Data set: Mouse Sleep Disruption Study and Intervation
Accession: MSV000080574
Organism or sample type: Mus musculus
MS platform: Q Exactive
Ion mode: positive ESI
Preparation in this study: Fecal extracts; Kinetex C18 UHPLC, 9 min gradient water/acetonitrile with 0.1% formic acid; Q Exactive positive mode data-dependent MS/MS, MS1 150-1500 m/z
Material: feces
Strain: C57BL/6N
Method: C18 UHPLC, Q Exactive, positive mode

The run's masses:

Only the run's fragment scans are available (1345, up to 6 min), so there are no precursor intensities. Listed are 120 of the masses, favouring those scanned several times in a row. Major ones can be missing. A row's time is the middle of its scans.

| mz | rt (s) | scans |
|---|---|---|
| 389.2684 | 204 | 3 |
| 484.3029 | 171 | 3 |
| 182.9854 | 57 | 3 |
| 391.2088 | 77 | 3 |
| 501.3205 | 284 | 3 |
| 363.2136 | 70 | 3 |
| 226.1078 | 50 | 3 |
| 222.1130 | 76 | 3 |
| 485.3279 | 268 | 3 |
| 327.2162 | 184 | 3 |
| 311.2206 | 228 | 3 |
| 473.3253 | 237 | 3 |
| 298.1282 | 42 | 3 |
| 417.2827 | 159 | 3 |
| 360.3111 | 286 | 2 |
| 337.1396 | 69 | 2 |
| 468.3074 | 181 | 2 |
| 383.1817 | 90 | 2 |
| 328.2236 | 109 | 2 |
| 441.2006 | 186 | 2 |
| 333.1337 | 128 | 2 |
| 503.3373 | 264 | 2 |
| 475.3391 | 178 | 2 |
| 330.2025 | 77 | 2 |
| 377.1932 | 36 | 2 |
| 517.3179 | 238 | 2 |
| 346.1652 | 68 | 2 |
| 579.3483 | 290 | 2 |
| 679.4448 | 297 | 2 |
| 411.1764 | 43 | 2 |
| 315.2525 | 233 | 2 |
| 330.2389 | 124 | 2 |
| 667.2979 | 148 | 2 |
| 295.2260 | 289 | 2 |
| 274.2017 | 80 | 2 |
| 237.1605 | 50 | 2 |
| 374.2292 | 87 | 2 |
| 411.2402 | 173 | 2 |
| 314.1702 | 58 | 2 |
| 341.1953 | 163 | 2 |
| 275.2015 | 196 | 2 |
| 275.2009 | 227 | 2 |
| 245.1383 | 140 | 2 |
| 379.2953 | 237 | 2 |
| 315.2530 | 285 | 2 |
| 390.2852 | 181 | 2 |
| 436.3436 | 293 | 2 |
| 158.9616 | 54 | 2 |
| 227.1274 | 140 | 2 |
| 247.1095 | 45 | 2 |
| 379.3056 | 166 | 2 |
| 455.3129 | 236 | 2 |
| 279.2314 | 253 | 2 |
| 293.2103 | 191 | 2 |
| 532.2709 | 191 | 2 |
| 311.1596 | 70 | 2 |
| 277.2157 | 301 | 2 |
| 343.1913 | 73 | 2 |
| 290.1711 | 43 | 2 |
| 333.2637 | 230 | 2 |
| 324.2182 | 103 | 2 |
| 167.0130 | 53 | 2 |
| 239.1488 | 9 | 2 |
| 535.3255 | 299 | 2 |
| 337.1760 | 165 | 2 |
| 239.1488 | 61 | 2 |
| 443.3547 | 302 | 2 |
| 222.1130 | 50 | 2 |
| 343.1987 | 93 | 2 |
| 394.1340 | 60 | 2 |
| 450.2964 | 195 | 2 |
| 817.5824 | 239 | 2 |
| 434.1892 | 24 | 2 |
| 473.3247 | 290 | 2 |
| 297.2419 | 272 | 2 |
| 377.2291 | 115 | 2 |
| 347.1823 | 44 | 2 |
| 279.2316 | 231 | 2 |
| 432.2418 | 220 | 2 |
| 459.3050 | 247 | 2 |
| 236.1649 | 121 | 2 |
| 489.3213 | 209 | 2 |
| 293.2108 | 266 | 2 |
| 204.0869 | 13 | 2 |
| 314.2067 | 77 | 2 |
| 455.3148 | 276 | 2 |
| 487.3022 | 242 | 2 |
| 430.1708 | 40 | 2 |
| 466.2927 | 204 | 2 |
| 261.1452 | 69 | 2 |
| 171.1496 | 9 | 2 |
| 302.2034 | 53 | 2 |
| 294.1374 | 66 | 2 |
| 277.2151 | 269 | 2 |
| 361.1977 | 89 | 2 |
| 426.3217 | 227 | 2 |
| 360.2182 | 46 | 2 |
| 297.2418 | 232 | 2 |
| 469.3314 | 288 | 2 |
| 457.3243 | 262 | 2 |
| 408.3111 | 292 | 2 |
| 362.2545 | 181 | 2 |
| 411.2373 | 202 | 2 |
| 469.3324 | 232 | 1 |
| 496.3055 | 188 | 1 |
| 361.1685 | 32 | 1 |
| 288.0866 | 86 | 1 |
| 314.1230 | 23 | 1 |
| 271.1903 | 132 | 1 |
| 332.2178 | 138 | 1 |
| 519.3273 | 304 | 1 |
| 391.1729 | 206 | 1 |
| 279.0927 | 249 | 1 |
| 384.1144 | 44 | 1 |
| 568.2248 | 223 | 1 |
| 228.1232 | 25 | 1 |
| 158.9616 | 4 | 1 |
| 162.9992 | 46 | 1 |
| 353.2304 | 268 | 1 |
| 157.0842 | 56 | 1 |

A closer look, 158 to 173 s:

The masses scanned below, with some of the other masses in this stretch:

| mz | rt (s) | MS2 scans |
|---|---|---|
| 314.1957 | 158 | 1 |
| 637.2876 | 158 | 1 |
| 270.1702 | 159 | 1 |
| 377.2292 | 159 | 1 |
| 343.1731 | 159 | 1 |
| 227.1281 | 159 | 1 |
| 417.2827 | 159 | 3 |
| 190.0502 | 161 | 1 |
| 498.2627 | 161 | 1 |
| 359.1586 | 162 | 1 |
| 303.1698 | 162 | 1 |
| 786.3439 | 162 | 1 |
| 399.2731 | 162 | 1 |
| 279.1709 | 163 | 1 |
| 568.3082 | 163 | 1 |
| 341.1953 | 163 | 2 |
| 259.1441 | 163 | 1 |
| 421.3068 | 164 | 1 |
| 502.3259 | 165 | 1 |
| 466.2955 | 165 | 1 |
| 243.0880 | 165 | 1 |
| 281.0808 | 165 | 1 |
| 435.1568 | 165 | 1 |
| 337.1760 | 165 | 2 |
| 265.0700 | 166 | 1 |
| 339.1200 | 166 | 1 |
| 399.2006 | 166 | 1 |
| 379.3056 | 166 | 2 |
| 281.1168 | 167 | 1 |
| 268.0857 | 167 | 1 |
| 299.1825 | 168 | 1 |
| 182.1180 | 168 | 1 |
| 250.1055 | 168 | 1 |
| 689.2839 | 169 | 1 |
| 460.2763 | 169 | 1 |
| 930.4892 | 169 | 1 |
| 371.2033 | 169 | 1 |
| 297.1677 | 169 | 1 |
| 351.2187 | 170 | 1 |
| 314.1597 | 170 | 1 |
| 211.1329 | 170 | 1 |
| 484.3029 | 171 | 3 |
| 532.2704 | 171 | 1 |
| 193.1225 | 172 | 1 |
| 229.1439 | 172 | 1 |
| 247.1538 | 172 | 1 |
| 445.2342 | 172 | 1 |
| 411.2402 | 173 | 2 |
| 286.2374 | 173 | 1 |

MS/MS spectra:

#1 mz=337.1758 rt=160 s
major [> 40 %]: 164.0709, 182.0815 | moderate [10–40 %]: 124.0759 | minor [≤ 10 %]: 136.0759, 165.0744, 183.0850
C17H25N2O5+; most likely C17H24N2O5 as [M+H]+. No structure assigned. This scan alone may not settle the call.
Peak assignments:
  182.0815 C9H12NO3+
  164.0709 C9H10NO2+
  136.0759 C8H10NO+
  124.0759 C7H10NO+

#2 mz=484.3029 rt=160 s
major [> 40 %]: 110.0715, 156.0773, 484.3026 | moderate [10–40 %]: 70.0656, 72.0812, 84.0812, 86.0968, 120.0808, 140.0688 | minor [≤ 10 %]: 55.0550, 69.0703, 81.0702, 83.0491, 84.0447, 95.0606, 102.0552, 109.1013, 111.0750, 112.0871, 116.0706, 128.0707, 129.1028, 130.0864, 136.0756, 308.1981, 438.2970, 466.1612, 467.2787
Ranked ion formulas (unconfirmed): C24H42N3O7+ 0.67. Top candidate: [M+H]+ of C24H41N3O7. Assuming C24H42N3O7+: peaks explained: 438.2970 C23H40N3O5+, 308.1981 C16H26N3O3+, 156.0773 C6H10N3O2+, 136.0756 C8H10NO+, 130.0864 C6H12NO2+, 129.1028 C6H13N2O+, 120.0808 C8H10N+, 116.0706 C5H10NO2+, 112.0871 C5H10N3+, 110.0715 C5H8N3+, 102.0552 C4H8NO2+, 95.0606 C5H7N2+, 86.0968 C5H12N+, 84.0812 C5H10N+, 84.0447 C4H6NO+, 81.0702 C6H9+, 72.0812 C4H10N+, 70.0656 C4H8N+, 69.0703 C5H9+.

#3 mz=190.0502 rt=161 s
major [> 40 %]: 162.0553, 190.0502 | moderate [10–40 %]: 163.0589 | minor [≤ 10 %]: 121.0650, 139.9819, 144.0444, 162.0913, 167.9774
Tentatively Kynurenic acid, O=C(O)c1cc(=O)c2ccccc2[nH]1 (C10H7NO3, [M+H]+). Class: Quinolines and derivatives.
Chance of each structure for C10H7NO3 [M+H]+:
  Kynurenic acid, O=C(O)c1cc(=O)c2ccccc2[nH]1 (53%)
  8-hydroxy-2-quinolinecarboxylic acid, O=C(O)c1ccc2cccc(O)c2n1 (7%)
  other (40%)
Peak assignments:
  190.0502 precursor
  162.0553 C9H8NO2+ loss of CO

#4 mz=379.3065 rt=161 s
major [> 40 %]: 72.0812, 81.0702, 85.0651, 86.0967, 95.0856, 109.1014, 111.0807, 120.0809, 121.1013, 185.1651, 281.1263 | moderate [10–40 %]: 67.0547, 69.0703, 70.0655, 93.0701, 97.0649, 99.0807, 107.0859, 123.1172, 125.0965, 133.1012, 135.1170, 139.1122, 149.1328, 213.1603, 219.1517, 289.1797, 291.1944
Ranked ion formulas (unconfirmed): C21H39N4O2+ 0.20. By mass alone: 149.1328 C11H17+, 139.1122 C9H15O+, 135.1170 C10H15+, 133.1012 C10H13+, 125.0965 C8H13O+, 123.1172 C9H15+, 120.0809 C8H10N+, 111.0807 C7H11O+, 109.1014 C8H13+, 107.0859 C8H11+, 99.0807 C6H11O+, 97.0649 C6H9O+, 95.0856 C7H11+, 93.0701 C7H9+, 86.0967 C5H12N+, 85.0651 C5H9O+, 81.0702 C6H9+, 72.0812 C4H10N+, 70.0655 C4H8N+, 69.0703 C5H9+, 67.0547 C5H7+. Possible markers: 120.0809 (phenylalanine immonium), 86.0967 (leucine or isoleucine immonium), 70.0655 (proline immonium).

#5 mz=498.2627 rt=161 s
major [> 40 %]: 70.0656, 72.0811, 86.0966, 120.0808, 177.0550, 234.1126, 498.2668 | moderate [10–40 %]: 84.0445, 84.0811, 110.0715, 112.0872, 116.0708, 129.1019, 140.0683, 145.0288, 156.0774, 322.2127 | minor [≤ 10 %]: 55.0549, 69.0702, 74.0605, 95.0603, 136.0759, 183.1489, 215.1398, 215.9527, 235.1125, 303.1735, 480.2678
By mass alone: 136.0759 C8H10NO+, 120.0808 C8H10N+, 116.0708 C5H10NO2+, 95.0603 C5H7N2+, 86.0966 C5H12N+, 84.0811 C5H10N+, 84.0445 C4H6NO+, 74.0605 C3H8NO+, 72.0811 C4H10N+, 70.0656 C4H8N+, 69.0702 C5H9+. Possible markers: 120.0808 (phenylalanine immonium), 86.0966 (leucine or isoleucine immonium), 84.0811 (lysine or pipecolate immonium).

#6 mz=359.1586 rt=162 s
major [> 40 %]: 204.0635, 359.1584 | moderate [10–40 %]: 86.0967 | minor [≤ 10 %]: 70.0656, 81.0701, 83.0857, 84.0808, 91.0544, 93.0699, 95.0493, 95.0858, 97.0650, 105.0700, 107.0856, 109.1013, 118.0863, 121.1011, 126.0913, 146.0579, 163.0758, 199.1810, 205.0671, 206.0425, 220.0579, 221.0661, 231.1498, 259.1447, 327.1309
Elutes with scan 1, and together they fit one molecule, C17H24N2O5, as [M+H]+ there and [M+Na]+ here. The ion is then C17H24N2NaO5+.
Peak assignments:
  359.1584 precursor
  327.1309 C16H20N2NaO4+ loss of CH4O
  259.1447 C15H19N2O2+
  231.1498 C14H19N2O+
  220.0579 C9H11NNaO4+
  206.0425 C8H9NNaO4+
  204.0635 C9H11NNaO3+
  163.0758 C10H11O2+
  146.0579 C7H9NNaO+
  126.0913 C7H12NO+
  118.0863 C5H12NO2+
  109.1013 C8H13+
  107.0856 C8H11+
  105.0700 C8H9+
  97.0650 C6H9O+
  95.0858 C7H11+
  93.0699 C7H9+
  91.0544 C7H7+
  86.0967 C5H12N+
  84.0808 C5H10N+
  81.0701 C6H9+
  70.0656 C4H8N+

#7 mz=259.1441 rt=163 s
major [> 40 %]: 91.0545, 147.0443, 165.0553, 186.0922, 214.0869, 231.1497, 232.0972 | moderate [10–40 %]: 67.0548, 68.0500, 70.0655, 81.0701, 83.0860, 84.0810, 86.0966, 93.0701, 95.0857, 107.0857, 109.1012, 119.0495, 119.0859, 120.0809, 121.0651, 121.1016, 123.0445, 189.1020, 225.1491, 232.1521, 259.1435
Ranked ion formulas (unconfirmed): C15H19N2O2+ 0.51. Top candidate: [M+H]+ of C15H18N2O2. Assuming C15H19N2O2+: fragments: 231.1497 C14H19N2O+, 214.0869 C13H12NO2+, 189.1020 C11H13N2O+, 186.0922 C12H12NO+, 147.0443 C9H7O2+, 123.0445 C7H7O2+, 121.0651 C8H9O+, 120.0809 C8H10N+, 119.0859 C9H11+, 119.0495 C8H7O+, 109.1012 C8H13+, 107.0857 C8H11+, 95.0857 C7H11+, 93.0701 C7H9+, 91.0545 C7H7+, 86.0966 C5H12N+, 84.0810 C5H10N+, 83.0860 C6H11+, 81.0701 C6H9+, 70.0655 C4H8N+, 68.0500 C4H6N+, 67.0548 C5H7+. Neutral losses: CO to 231.1497, C2H7N to 214.0869.

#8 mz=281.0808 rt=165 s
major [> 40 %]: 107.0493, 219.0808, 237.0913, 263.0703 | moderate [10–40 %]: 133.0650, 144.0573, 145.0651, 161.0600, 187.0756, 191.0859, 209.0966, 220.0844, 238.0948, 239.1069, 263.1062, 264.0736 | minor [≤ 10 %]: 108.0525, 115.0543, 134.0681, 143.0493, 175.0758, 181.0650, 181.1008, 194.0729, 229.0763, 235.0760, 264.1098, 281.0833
The ion is C17H13O4+.
Peak assignments:
  281.0833 precursor
  263.0703 C17H11O3+ loss of H2O
  237.0913 C16H13O2+ loss of CO2
  235.0760 C16H11O2+ loss of CH2O2
  219.0808 C16H11O+ loss of CH2O3
  209.0966 C15H13O+ loss of C2O3
  191.0859 C15H11+ loss of C2H2O4
  181.1008 C14H13+ loss of C3O4
  181.0650 C13H9O+
  161.0600 C10H9O2+
  145.0651 C10H9O+
  144.0573 C10H8O+•
  143.0493 C10H7O+
  133.0650 C9H9O+
  115.0543 C9H7+
  107.0493 C7H7O+

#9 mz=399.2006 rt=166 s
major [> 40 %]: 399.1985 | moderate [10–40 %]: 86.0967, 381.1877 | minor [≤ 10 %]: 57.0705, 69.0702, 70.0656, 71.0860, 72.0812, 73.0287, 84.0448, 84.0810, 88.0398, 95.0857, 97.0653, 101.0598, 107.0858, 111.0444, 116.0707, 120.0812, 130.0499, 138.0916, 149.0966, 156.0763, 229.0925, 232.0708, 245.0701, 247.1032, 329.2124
Ranked ion formulas (unconfirmed): C16H27N6O6+ 0.14. By mass alone: 156.0763 C6H10N3O2+, 149.0966 C10H13O+, 138.0916 C8H12NO+, 130.0499 C5H8NO3+, 120.0812 C8H10N+, 116.0707 C5H10NO2+, 111.0444 C6H7O2+, 107.0858 C8H11+, 97.0653 C6H9O+, 95.0857 C7H11+, 88.0398 C3H6NO2+, 86.0967 C5H12N+, 84.0810 C5H10N+, 84.0448 C4H6NO+, 73.0287 C3H5O2+, 72.0812 C4H10N+, 71.0860 C5H11+, 70.0656 C4H8N+, 69.0702 C5H9+, 57.0705 C4H9+. Possible markers: 86.0967 (leucine or isoleucine immonium), 84.0810 (lysine or pipecolate immonium), 84.0448 (glutamate or glutamine fragment).

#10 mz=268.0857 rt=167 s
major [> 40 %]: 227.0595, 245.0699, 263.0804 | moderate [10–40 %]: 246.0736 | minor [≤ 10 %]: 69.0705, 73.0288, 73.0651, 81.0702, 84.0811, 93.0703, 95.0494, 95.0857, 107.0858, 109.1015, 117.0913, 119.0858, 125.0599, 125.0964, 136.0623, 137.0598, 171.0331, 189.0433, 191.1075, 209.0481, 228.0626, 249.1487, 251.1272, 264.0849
By mass alone: 117.0913 C6H13O2+, 84.0811 C5H10N+, 81.0702 C6H9+, 73.0651 C4H9O+.

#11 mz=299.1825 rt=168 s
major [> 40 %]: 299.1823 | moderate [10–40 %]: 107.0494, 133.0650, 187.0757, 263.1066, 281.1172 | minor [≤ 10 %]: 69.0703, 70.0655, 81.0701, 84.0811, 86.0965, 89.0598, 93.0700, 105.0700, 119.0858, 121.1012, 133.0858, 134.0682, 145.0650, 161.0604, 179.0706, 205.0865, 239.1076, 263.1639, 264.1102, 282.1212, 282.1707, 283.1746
By mass alone: 119.0858 C9H11+, 105.0700 C8H9+, 93.0700 C7H9+, 89.0598 C4H9O2+, 86.0965 C5H12N+, 84.0811 C5H10N+, 81.0701 C6H9+, 70.0655 C4H8N+, 69.0703 C5H9+.

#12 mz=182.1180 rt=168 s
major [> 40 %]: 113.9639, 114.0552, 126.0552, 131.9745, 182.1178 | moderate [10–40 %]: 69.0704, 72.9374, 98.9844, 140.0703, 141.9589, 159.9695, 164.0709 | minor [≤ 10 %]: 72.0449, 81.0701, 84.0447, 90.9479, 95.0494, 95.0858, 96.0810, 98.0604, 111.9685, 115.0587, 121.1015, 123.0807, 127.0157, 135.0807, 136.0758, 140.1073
Ion formula probably C10H16NO2+. This scan alone may not settle the call. Much of the strong signal is not assigned to this ion.

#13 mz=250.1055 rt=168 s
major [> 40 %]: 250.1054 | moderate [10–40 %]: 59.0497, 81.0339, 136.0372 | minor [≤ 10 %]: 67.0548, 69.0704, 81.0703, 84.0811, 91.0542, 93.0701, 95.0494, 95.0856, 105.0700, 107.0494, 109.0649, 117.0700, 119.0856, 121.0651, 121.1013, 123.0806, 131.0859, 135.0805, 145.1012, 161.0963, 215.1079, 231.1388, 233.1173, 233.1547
C11H17NNaO4+; most likely C11H17NO4 as [M+Na]+. No structure assigned.
Peak assignments:
  250.1054 precursor
  161.0963 C11H13O+
  136.0372 C5H7NNaO2+
  135.0805 C9H11O+
  131.0859 C10H11+
  123.0806 C8H11O+
  121.0651 C8H9O+
  119.0856 C9H11+
  117.0700 C9H9+
  109.0649 C7H9O+
  107.0494 C7H7O+
  105.0700 C8H9+
  95.0856 C7H11+
  95.0494 C6H7O+
  93.0701 C7H9+
  91.0542 C7H7+
  84.0811 C5H10N+
  81.0703 C6H9+
  81.0339 C5H5O+
  69.0704 C5H9+
  67.0548 C5H7+
  59.0497 C3H7O+

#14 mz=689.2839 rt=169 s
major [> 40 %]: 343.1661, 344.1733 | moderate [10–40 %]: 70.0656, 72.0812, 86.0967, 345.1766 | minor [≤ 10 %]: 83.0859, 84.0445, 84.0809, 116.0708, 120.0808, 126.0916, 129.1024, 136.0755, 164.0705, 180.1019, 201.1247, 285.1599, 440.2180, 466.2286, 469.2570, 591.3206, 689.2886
Ranked ion formulas (unconfirmed): C24H45N6O17+ 0.28. By mass alone: 129.1024 C6H13N2O+, 120.0808 C8H10N+, 86.0967 C5H12N+, 84.0809 C5H10N+, 84.0445 C4H6NO+, 72.0812 C4H10N+, 70.0656 C4H8N+. Possible markers: 86.0967 (leucine or isoleucine immonium).

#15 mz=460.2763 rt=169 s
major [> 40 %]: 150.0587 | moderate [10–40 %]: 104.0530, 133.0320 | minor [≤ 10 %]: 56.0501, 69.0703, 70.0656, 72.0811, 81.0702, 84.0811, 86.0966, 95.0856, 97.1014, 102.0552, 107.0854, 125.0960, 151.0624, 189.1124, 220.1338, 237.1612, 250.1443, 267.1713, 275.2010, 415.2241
By mass alone: 86.0966 C5H12N+, 72.0811 C4H10N+, 56.0501 C3H6N+.

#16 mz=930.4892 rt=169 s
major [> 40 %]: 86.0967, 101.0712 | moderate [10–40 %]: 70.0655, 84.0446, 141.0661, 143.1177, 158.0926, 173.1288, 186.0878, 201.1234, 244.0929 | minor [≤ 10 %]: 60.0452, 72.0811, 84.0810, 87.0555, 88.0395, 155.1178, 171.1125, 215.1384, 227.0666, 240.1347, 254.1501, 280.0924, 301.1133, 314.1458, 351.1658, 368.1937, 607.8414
By mass alone: 141.0661 C6H9N2O2+, 101.0712 C4H9N2O+, 88.0395 C3H6NO2+, 87.0555 C3H7N2O+, 86.0967 C5H12N+, 84.0810 C5H10N+, 84.0446 C4H6NO+, 72.0811 C4H10N+, 70.0655 C4H8N+, 60.0452 C2H6NO+. Possible markers: 86.0967 (leucine or isoleucine immonium), 84.0446 (glutamate or glutamine fragment), 70.0655 (proline immonium).

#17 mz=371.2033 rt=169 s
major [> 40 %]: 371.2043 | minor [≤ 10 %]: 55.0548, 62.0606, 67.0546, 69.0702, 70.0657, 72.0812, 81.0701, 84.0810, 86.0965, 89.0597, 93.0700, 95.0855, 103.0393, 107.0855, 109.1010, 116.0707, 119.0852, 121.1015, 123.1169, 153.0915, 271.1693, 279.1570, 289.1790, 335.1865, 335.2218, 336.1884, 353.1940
Neutral losses: H2O to 353.1940. By mass alone: 123.1169 C9H15+, 119.0852 C9H11+, 116.0707 C5H10NO2+, 109.1010 C8H13+, 107.0855 C8H11+, 103.0393 C4H7O3+, 95.0855 C7H11+, 93.0700 C7H9+, 89.0597 C4H9O2+, 86.0965 C5H12N+, 84.0810 C5H10N+, 81.0701 C6H9+, 72.0812 C4H10N+, 70.0657 C4H8N+, 69.0702 C5H9+, 67.0546 C5H7+, 62.0606 C2H8NO+, 55.0548 C4H7+. Possible markers: 89.0597 (polyethylene glycol unit), 86.0965 (leucine or isoleucine immonium), 84.0810 (lysine or pipecolate immonium).

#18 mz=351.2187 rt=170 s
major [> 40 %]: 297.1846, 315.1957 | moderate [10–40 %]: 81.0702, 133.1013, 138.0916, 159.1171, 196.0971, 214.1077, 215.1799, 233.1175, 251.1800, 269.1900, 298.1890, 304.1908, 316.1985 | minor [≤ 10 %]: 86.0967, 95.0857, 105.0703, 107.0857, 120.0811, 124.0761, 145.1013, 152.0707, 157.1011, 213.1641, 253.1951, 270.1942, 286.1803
C20H31O5+; most likely C20H30O5 as [M+H]+. No structure assigned.
Chance of each structure for C20H30O5 [M+H]+:
  Andrographolide, C=C1CCC2C(C)(CO)C(O)CCC2(C)C1CC=C1C(=O)OCC1O (11%)
  CC1C2=CC(=O)OC2(O)CC2C1C(O)CC1C(C)(CO)CCCC21C (4%)
  other (85%)
Peak assignments:
  315.1957 C20H27O3+ loss of 2 H2O
  297.1846 C20H25O2+ loss of 3 H2O
  269.1900 C19H25O+
  253.1951 C19H25+
  251.1800 C19H23+
  233.1175 C14H17O3+
  215.1799 C16H23+
  213.1641 C16H21+
  159.1171 C12H15+
  157.1011 C12H13+
  145.1013 C11H13+
  133.1013 C10H13+
  107.0857 C8H11+
  105.0703 C8H9+
  95.0857 C7H11+
  81.0702 C6H9+

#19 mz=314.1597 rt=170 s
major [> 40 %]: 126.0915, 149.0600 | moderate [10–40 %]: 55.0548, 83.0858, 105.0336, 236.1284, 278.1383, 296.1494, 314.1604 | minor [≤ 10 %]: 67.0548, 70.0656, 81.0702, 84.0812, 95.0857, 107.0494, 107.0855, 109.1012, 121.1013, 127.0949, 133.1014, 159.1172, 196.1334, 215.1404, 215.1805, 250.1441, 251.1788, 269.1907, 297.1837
The ion is C15H24NO6+.
Peak assignments:
  314.1604 precursor
  296.1494 C15H22NO5+ loss of H2O
  278.1383 C15H20NO4+ loss of 2 H2O
  250.1441 C14H20NO3+ loss of CH2O2 + H2O
  236.1284 C13H18NO3+ loss of C2H6O3
  196.1334 C11H18NO2+
  149.0600 C9H9O2+
  126.0915 C7H12NO+
  105.0336 C7H5O+
  95.0857 C7H11+
  84.0812 C5H10N+
  83.0858 C6H11+
  81.0702 C6H9+
  70.0656 C4H8N+
  55.0548 C4H7+

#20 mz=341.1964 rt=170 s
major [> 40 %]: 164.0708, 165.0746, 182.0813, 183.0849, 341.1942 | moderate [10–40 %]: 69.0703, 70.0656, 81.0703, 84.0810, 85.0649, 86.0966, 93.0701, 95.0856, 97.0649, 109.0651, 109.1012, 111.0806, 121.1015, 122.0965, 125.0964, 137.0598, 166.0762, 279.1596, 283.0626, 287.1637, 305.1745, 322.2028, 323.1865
Neutral losses: H2O to 323.1865, 2 H2O to 305.1745, 3 H2O to 287.1637. By mass alone: 125.0964 C8H13O+, 122.0965 C8H12N+, 111.0806 C7H11O+, 109.1012 C8H13+, 109.0651 C7H9O+, 95.0856 C7H11+, 93.0701 C7H9+, 86.0966 C5H12N+, 85.0649 C5H9O+, 84.0810 C5H10N+, 81.0703 C6H9+, 70.0656 C4H8N+, 69.0703 C5H9+. Possible markers: 86.0966 (leucine or isoleucine immonium), 84.0810 (lysine or pipecolate immonium), 70.0656 (proline immonium).

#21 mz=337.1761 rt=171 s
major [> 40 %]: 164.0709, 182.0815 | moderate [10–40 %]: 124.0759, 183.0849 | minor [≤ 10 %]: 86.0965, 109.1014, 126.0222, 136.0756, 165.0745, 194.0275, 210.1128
Ion formula probably C17H25N2O5+. Another ion of the same compound would help confirm this.
Peak assignments:
  182.0815 C9H12NO3+
  164.0709 C9H10NO2+
  136.0756 C8H10NO+
  124.0759 C7H10NO+

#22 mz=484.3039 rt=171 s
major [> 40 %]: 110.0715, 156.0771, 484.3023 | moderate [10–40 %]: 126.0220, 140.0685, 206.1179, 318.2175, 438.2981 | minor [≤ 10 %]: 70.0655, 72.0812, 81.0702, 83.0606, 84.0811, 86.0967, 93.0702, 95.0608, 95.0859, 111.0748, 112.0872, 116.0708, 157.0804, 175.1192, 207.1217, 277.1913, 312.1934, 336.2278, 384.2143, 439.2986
Ion formula probably C24H42N3O7+. This scan alone may not settle the call.
Peak assignments:
  484.3023 precursor
  438.2981 C23H40N3O5+ loss of CH2O2
  384.2143 C18H30N3O6+
  336.2278 C18H30N3O3+
  318.2175 C18H28N3O2+
  277.1913 C16H25N2O2+
  206.1179 C12H16NO2+
  156.0771 C6H10N3O2+
  116.0708 C5H10NO2+
  112.0872 C5H10N3+
  110.0715 C5H8N3+
  95.0859 C7H11+
  95.0608 C5H7N2+
  93.0702 C7H9+
  86.0967 C5H12N+
  84.0811 C5H10N+
  83.0606 C4H7N2+
  81.0702 C6H9+
  72.0812 C4H10N+
  70.0655 C4H8N+

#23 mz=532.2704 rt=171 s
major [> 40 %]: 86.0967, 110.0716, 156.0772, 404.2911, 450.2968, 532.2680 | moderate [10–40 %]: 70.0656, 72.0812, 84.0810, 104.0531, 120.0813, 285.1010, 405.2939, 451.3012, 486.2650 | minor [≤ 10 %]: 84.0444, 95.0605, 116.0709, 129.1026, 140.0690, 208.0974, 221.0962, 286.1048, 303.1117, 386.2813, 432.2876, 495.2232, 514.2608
Neutral losses: CH2O2 to 486.2650. By mass alone: 129.1026 C6H13N2O+, 120.0813 C8H10N+, 116.0709 C5H10NO2+, 95.0605 C5H7N2+, 86.0967 C5H12N+, 84.0810 C5H10N+, 84.0444 C4H6NO+, 72.0812 C4H10N+, 70.0656 C4H8N+. Possible markers: 86.0967 (leucine or isoleucine immonium), 70.0656 (proline immonium).

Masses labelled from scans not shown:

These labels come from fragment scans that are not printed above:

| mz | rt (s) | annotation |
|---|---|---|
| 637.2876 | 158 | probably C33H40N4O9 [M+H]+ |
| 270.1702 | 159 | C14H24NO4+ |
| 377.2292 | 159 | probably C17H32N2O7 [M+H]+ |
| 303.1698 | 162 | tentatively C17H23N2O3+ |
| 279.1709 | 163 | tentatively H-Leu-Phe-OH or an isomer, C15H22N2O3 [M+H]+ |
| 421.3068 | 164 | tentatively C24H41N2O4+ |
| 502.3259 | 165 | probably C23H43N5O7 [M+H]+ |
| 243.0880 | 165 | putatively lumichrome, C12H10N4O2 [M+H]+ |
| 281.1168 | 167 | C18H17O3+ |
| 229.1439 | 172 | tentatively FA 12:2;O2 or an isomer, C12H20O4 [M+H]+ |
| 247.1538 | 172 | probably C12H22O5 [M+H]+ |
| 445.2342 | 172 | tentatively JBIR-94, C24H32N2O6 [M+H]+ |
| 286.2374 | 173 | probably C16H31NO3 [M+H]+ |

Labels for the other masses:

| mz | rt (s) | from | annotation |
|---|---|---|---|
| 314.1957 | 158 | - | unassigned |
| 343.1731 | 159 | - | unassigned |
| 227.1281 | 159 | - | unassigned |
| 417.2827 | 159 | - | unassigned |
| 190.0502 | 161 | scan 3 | tentatively Kynurenic acid, C10H7NO3 [M+H]+ |
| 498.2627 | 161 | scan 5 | unassigned |
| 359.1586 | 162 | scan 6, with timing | probably [M+Na]+ of the molecule that gives 337.1760 (C17H24N2O5) |
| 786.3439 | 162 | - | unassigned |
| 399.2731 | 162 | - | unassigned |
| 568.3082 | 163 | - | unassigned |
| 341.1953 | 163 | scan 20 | unassigned |
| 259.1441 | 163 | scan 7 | unassigned |
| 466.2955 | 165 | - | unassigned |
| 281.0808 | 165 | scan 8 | C17H13O4+ |
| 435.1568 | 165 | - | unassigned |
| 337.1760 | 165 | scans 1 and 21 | probably C17H24N2O5 [M+H]+ |
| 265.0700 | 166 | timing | probably [M+Na]+ of the molecule that gives 243.0880 (putatively lumichrome) |
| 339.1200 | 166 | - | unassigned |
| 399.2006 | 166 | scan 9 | unassigned |
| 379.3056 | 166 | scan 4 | unassigned |
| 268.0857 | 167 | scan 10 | unassigned |
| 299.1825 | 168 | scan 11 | unassigned |
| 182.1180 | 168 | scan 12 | tentatively C10H16NO2+ (the spectrum may be mixed) |
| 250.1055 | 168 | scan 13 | probably C11H17NO4 [M+Na]+ |
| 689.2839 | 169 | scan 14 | unassigned |
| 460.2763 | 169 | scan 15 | unassigned |
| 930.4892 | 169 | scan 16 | unassigned |
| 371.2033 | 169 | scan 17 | unassigned |
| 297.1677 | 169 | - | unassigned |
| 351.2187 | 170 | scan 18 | probably C20H30O5 [M+H]+ |
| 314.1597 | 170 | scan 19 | C15H24NO6+ |
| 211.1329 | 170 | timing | probably [M+H-H2O]+ of the molecule that gives 229.1439 (tentatively FA 12:2;O2 or an isomer) |
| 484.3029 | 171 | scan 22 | tentatively C24H42N3O7+ |
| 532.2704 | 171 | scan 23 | unassigned |
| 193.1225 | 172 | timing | probably [M+H-2H2O]+ of the molecule that gives 229.1439 (tentatively FA 12:2;O2 or an isomer) |
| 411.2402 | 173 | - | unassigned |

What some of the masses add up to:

- At 165 s, 2 masses probably come from one molecule, putatively lumichrome (C12H10N4O2): 243.0880 [M+H]+ and 265.0700 [M+Na]+.
- At 165 s, 2 masses probably come from one molecule, C17H24N2O5: 337.1760 [M+H]+ and 359.1586 [M+Na]+.
- At 172 s, 3 masses probably come from one molecule, tentatively FA 12:2;O2 or an isomer (C12H20O4): 229.1439 [M+H]+, 211.1329 [M+H-H2O]+ and 193.1225 [M+H-2H2O]+.